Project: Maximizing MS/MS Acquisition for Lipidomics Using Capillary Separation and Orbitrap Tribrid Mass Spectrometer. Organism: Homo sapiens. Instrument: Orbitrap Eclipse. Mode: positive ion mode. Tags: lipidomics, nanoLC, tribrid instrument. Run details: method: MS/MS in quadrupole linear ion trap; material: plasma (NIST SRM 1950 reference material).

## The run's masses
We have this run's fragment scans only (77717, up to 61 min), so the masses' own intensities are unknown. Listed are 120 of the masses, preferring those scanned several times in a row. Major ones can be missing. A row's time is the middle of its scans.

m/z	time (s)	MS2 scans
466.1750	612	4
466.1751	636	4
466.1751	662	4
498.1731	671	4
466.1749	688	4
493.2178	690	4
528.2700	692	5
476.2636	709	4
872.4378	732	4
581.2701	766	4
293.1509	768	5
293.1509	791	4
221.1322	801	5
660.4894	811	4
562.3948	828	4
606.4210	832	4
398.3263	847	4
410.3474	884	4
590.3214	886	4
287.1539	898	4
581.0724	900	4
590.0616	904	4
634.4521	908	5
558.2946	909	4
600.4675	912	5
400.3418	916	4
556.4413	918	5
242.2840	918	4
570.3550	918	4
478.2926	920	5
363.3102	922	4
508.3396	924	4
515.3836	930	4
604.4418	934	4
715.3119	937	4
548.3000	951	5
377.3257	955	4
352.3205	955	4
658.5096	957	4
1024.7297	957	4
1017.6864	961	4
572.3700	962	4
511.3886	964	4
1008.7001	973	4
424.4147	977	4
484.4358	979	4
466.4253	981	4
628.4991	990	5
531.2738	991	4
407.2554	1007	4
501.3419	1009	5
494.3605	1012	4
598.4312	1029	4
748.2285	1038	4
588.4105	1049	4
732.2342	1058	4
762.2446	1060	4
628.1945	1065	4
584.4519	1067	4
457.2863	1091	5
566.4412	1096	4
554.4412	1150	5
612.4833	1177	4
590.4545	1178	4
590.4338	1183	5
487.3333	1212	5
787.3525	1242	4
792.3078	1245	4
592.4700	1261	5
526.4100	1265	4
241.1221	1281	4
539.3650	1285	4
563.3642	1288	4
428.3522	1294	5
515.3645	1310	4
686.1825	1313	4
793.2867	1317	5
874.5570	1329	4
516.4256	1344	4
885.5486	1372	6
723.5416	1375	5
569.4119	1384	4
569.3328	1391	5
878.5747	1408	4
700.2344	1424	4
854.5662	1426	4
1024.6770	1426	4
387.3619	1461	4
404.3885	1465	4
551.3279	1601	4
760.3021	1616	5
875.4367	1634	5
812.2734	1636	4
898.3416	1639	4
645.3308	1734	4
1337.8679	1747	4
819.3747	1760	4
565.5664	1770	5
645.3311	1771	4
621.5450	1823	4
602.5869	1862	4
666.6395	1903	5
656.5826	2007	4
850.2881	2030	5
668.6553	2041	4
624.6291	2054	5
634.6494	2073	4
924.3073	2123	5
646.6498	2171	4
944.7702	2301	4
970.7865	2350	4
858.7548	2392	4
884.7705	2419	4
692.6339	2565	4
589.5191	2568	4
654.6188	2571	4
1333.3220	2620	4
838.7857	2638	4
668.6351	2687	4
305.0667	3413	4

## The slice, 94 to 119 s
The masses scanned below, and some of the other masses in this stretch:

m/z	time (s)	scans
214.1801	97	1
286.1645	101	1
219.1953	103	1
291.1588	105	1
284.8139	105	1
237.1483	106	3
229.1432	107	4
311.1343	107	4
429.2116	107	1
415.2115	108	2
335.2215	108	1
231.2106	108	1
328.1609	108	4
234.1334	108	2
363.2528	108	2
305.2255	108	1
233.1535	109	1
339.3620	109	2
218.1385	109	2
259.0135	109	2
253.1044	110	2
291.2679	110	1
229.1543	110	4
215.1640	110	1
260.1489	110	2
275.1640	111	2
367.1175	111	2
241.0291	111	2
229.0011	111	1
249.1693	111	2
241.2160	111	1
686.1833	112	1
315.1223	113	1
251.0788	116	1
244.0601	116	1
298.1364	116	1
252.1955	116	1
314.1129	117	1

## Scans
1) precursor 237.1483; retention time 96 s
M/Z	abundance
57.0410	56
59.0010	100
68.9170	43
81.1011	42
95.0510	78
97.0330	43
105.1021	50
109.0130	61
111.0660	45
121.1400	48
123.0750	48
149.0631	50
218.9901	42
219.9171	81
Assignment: Best ion formula, uncertain: C14H21O3+. A better scan would help confirm this. Some main peaks are unassigned, so the spectrum may be mixed.

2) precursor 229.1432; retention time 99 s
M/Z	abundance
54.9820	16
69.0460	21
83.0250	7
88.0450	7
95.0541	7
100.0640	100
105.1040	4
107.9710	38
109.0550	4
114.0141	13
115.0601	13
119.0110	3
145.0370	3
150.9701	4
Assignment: Best ion formula, uncertain: C12H21O4+. This ion alone may not settle the call. Some main peaks are unassigned, so the spectrum may be mixed.

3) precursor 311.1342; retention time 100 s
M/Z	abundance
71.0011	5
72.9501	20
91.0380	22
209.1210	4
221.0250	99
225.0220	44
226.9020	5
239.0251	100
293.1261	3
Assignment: Likely siloxane background ion. A better scan would help confirm this. Confidence 0.93.

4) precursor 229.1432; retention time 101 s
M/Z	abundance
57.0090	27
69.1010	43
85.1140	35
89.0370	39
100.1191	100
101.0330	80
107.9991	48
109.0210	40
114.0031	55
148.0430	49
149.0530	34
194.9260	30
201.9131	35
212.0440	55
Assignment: Best ion formula, uncertain: C12H21O4+. This ion alone may not settle the call. Some main peaks are unassigned, so the spectrum may be mixed.

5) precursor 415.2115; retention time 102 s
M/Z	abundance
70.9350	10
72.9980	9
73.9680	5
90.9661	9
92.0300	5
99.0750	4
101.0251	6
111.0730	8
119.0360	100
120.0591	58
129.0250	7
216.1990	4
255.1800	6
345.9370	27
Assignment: Best ion formula, uncertain: C24H31O6+. A better scan would help confirm this. Some main peaks are unassigned, so the spectrum may be mixed.

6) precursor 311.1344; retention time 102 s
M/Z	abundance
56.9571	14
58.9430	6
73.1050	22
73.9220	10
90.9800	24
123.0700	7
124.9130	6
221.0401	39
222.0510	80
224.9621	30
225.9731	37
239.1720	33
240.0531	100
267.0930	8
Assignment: Likely siloxane background ion. A better scan would help confirm this. Confidence 0.93.

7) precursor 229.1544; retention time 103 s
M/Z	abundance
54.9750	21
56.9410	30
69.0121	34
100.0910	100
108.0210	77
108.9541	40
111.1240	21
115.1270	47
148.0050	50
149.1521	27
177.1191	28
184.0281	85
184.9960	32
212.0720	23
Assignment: Best ion formula, uncertain: C11H21N2O3+. A better scan would help confirm this. Some main peaks are unassigned, so the spectrum may be mixed.

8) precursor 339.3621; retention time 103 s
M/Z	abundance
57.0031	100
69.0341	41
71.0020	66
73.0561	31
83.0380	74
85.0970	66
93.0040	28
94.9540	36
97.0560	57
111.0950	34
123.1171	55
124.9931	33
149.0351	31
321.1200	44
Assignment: Unknown.

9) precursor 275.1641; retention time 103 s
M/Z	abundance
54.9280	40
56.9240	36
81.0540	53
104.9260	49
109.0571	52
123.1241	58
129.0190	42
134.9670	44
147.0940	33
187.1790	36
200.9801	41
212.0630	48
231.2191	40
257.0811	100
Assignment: Unknown.

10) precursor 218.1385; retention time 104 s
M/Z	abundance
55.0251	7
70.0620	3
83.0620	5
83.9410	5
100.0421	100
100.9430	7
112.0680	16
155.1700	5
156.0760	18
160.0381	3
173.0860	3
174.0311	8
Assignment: Best ion formula, uncertain: C10H20NO4+. Some main peaks are unassigned, so the spectrum may be mixed.

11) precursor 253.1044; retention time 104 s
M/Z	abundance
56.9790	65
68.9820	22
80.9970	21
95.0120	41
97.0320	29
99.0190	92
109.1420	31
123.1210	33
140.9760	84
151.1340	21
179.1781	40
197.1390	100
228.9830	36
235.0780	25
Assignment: No confident match or formula.

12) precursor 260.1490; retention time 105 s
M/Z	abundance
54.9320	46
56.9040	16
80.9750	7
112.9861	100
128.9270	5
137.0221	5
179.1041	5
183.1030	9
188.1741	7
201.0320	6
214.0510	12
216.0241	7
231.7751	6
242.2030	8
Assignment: Best ion formula, uncertain: C12H22NO5+. Confidence 0.79.
Peaks: 112.9861 C4HO4+; 137.0221 C7H5O3+

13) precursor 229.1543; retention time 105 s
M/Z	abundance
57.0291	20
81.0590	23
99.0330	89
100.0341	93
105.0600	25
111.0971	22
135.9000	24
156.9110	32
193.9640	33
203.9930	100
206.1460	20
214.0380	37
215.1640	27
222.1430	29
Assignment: Best ion formula, uncertain: C11H21N2O3+. A better scan would help confirm this. Some main peaks are unassigned, so the spectrum may be mixed.

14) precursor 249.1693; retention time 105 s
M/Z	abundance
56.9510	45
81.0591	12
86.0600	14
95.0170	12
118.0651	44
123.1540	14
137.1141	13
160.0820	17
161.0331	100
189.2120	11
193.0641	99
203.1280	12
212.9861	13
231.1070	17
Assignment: Precursor loses C2H6O to 203.1280.

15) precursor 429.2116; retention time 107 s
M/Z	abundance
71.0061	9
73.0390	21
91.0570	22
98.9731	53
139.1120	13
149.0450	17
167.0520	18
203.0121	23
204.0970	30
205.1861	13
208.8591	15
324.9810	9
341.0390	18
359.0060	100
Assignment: No confident match or formula.

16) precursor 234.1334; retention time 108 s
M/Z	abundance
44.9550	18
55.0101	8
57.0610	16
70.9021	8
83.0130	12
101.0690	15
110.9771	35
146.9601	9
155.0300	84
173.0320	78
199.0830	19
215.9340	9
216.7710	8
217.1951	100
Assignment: Best ion formula, uncertain: C10H20NO5+. A better scan would help confirm this. Some main peaks are unassigned, so the spectrum may be mixed.

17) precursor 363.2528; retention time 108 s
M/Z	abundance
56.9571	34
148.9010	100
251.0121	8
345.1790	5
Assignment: Composition C22H35O4+; not identified further. A better scan would help confirm this. Some main peaks are unassigned, so the spectrum may be mixed.

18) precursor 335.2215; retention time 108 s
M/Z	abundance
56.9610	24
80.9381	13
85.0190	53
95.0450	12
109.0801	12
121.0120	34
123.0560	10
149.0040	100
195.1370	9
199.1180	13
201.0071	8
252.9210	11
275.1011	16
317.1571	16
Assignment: Best ion formula, uncertain: C20H31O4+.

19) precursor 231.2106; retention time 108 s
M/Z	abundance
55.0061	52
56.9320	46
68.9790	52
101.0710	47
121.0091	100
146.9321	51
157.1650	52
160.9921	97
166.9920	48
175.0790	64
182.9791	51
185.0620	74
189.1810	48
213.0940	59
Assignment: No confident match or formula.

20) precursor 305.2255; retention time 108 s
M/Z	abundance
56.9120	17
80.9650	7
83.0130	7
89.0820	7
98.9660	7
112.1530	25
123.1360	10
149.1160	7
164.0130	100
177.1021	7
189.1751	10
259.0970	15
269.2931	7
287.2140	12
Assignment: Ranked ion formulas (unconfirmed): C15H33N2O2S+, score 0.11. Precursor loses H2O to 287.2140.

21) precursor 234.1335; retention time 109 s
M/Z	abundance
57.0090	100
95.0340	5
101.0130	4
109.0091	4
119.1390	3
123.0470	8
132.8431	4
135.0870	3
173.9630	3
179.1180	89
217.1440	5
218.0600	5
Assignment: Best ion formula, uncertain: C10H20NO5+. A better scan would help confirm this. Some main peaks are unassigned, so the spectrum may be mixed.

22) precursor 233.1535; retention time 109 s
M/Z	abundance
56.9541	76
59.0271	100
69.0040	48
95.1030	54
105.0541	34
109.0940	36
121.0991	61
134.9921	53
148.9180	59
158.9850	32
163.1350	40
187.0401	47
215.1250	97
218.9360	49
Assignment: Best ion formula, uncertain: C15H21O2+. Some main peaks are unassigned, so the spectrum may be mixed.

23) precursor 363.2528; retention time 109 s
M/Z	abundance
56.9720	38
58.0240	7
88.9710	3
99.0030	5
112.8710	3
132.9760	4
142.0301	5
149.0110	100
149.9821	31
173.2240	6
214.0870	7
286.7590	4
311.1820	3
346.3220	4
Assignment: Best ion formula, uncertain: C22H35O4+. Some main peaks are unassigned, so the spectrum may be mixed.

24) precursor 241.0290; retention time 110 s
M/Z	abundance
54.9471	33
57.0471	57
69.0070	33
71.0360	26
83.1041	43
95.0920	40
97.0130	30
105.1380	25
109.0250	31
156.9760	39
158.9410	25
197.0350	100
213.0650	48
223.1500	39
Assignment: Unknown.

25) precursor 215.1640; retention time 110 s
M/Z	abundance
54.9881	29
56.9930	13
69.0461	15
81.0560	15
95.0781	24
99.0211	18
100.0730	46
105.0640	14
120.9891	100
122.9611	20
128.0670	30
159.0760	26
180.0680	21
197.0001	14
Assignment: Unknown.

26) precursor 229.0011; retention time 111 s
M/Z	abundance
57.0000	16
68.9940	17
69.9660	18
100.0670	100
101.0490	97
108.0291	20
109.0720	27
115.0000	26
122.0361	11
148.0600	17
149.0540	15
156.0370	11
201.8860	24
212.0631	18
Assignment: Unassigned.

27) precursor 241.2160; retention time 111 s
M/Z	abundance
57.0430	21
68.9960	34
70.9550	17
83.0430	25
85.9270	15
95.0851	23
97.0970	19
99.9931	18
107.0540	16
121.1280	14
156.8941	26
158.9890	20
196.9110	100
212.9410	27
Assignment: Unassigned.

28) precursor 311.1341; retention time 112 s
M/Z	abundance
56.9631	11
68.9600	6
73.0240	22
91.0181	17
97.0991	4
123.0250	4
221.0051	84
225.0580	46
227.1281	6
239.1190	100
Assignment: Likely siloxane background ion. A better scan would help confirm this. Confidence 0.93.

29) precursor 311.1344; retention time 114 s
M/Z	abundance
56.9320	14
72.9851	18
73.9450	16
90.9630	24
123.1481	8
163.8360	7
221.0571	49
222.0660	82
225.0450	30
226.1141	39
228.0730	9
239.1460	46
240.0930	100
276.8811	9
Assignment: Likely siloxane background ion. A better scan would help confirm this. Confidence 0.93.

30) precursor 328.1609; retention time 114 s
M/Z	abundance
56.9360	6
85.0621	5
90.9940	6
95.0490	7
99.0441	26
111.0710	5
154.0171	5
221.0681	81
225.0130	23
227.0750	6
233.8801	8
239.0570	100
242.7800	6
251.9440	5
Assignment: Not annotated.

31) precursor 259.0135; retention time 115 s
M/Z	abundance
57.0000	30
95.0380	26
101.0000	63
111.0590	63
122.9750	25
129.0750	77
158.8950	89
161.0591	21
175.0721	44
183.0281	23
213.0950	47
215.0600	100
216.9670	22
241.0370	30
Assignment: Precursor loses C3H6 to 216.9670.

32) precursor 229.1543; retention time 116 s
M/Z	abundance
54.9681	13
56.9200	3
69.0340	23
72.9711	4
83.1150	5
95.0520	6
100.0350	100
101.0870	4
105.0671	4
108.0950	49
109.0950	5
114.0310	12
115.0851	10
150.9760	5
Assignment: Best ion formula, uncertain: C11H21N2O3+. A better scan would help confirm this. Some main peaks are unassigned, so the spectrum may be mixed.

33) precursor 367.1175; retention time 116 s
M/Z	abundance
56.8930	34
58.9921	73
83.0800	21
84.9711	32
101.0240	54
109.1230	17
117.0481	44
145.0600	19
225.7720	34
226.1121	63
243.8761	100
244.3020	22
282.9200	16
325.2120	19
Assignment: Not annotated.

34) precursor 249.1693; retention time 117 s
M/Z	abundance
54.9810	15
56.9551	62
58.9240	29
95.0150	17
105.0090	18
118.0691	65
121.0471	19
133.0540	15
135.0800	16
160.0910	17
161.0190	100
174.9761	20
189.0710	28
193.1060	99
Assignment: Precursor loses C4H8 to 193.1060.

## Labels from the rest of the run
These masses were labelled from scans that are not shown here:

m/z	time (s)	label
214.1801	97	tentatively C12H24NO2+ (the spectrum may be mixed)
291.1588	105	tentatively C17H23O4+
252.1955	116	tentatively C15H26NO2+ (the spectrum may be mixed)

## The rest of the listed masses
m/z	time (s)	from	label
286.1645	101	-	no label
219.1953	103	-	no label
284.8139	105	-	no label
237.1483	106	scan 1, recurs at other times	tentatively C14H21O3+ (the spectrum may be mixed) (perhaps background, or a peak's tail)
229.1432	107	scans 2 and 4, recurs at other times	tentatively C12H21O4+ (the spectrum may be mixed) (perhaps background, or a peak's tail)
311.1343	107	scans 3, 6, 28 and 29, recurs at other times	probably a siloxane background ion (perhaps background, or a peak's tail)
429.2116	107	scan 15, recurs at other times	no label (perhaps background, or a peak's tail)
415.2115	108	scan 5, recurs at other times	tentatively C24H31O6+ (the spectrum may be mixed) (perhaps background, or a peak's tail)
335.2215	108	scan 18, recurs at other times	tentatively C20H31O4+ (perhaps background, or a peak's tail)
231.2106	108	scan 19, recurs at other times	no label (perhaps background, or a peak's tail)
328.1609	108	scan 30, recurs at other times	no label (perhaps background, or a peak's tail)
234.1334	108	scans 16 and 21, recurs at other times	tentatively C10H20NO5+ (the spectrum may be mixed) (perhaps background, or a peak's tail)
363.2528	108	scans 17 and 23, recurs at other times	probably C22H35O4+ (the spectrum may be mixed) (perhaps background, or a peak's tail)
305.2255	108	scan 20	no label
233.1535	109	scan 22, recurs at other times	tentatively C15H21O2+ (the spectrum may be mixed) (perhaps background, or a peak's tail)
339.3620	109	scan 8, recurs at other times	no label (perhaps background, or a peak's tail)
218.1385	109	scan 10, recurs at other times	tentatively C10H20NO4+ (the spectrum may be mixed) (perhaps background, or a peak's tail)
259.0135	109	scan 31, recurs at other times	no label (perhaps background, or a peak's tail)
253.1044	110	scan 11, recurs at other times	no label (perhaps background, or a peak's tail)
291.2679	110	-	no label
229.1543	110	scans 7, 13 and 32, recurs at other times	tentatively C11H21N2O3+ (the spectrum may be mixed) (perhaps background, or a peak's tail)
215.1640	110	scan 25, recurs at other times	no label (perhaps background, or a peak's tail)
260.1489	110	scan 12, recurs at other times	tentatively C12H22NO5+ (perhaps background, or a peak's tail)
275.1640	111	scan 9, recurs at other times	no label (perhaps background, or a peak's tail)
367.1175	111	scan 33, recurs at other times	no label (perhaps background, or a peak's tail)
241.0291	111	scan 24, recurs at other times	no label (perhaps background, or a peak's tail)
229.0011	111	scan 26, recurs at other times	no label (perhaps background, or a peak's tail)
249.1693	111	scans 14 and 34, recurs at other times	no label (perhaps background, or a peak's tail)
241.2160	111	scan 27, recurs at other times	no label (perhaps background, or a peak's tail)
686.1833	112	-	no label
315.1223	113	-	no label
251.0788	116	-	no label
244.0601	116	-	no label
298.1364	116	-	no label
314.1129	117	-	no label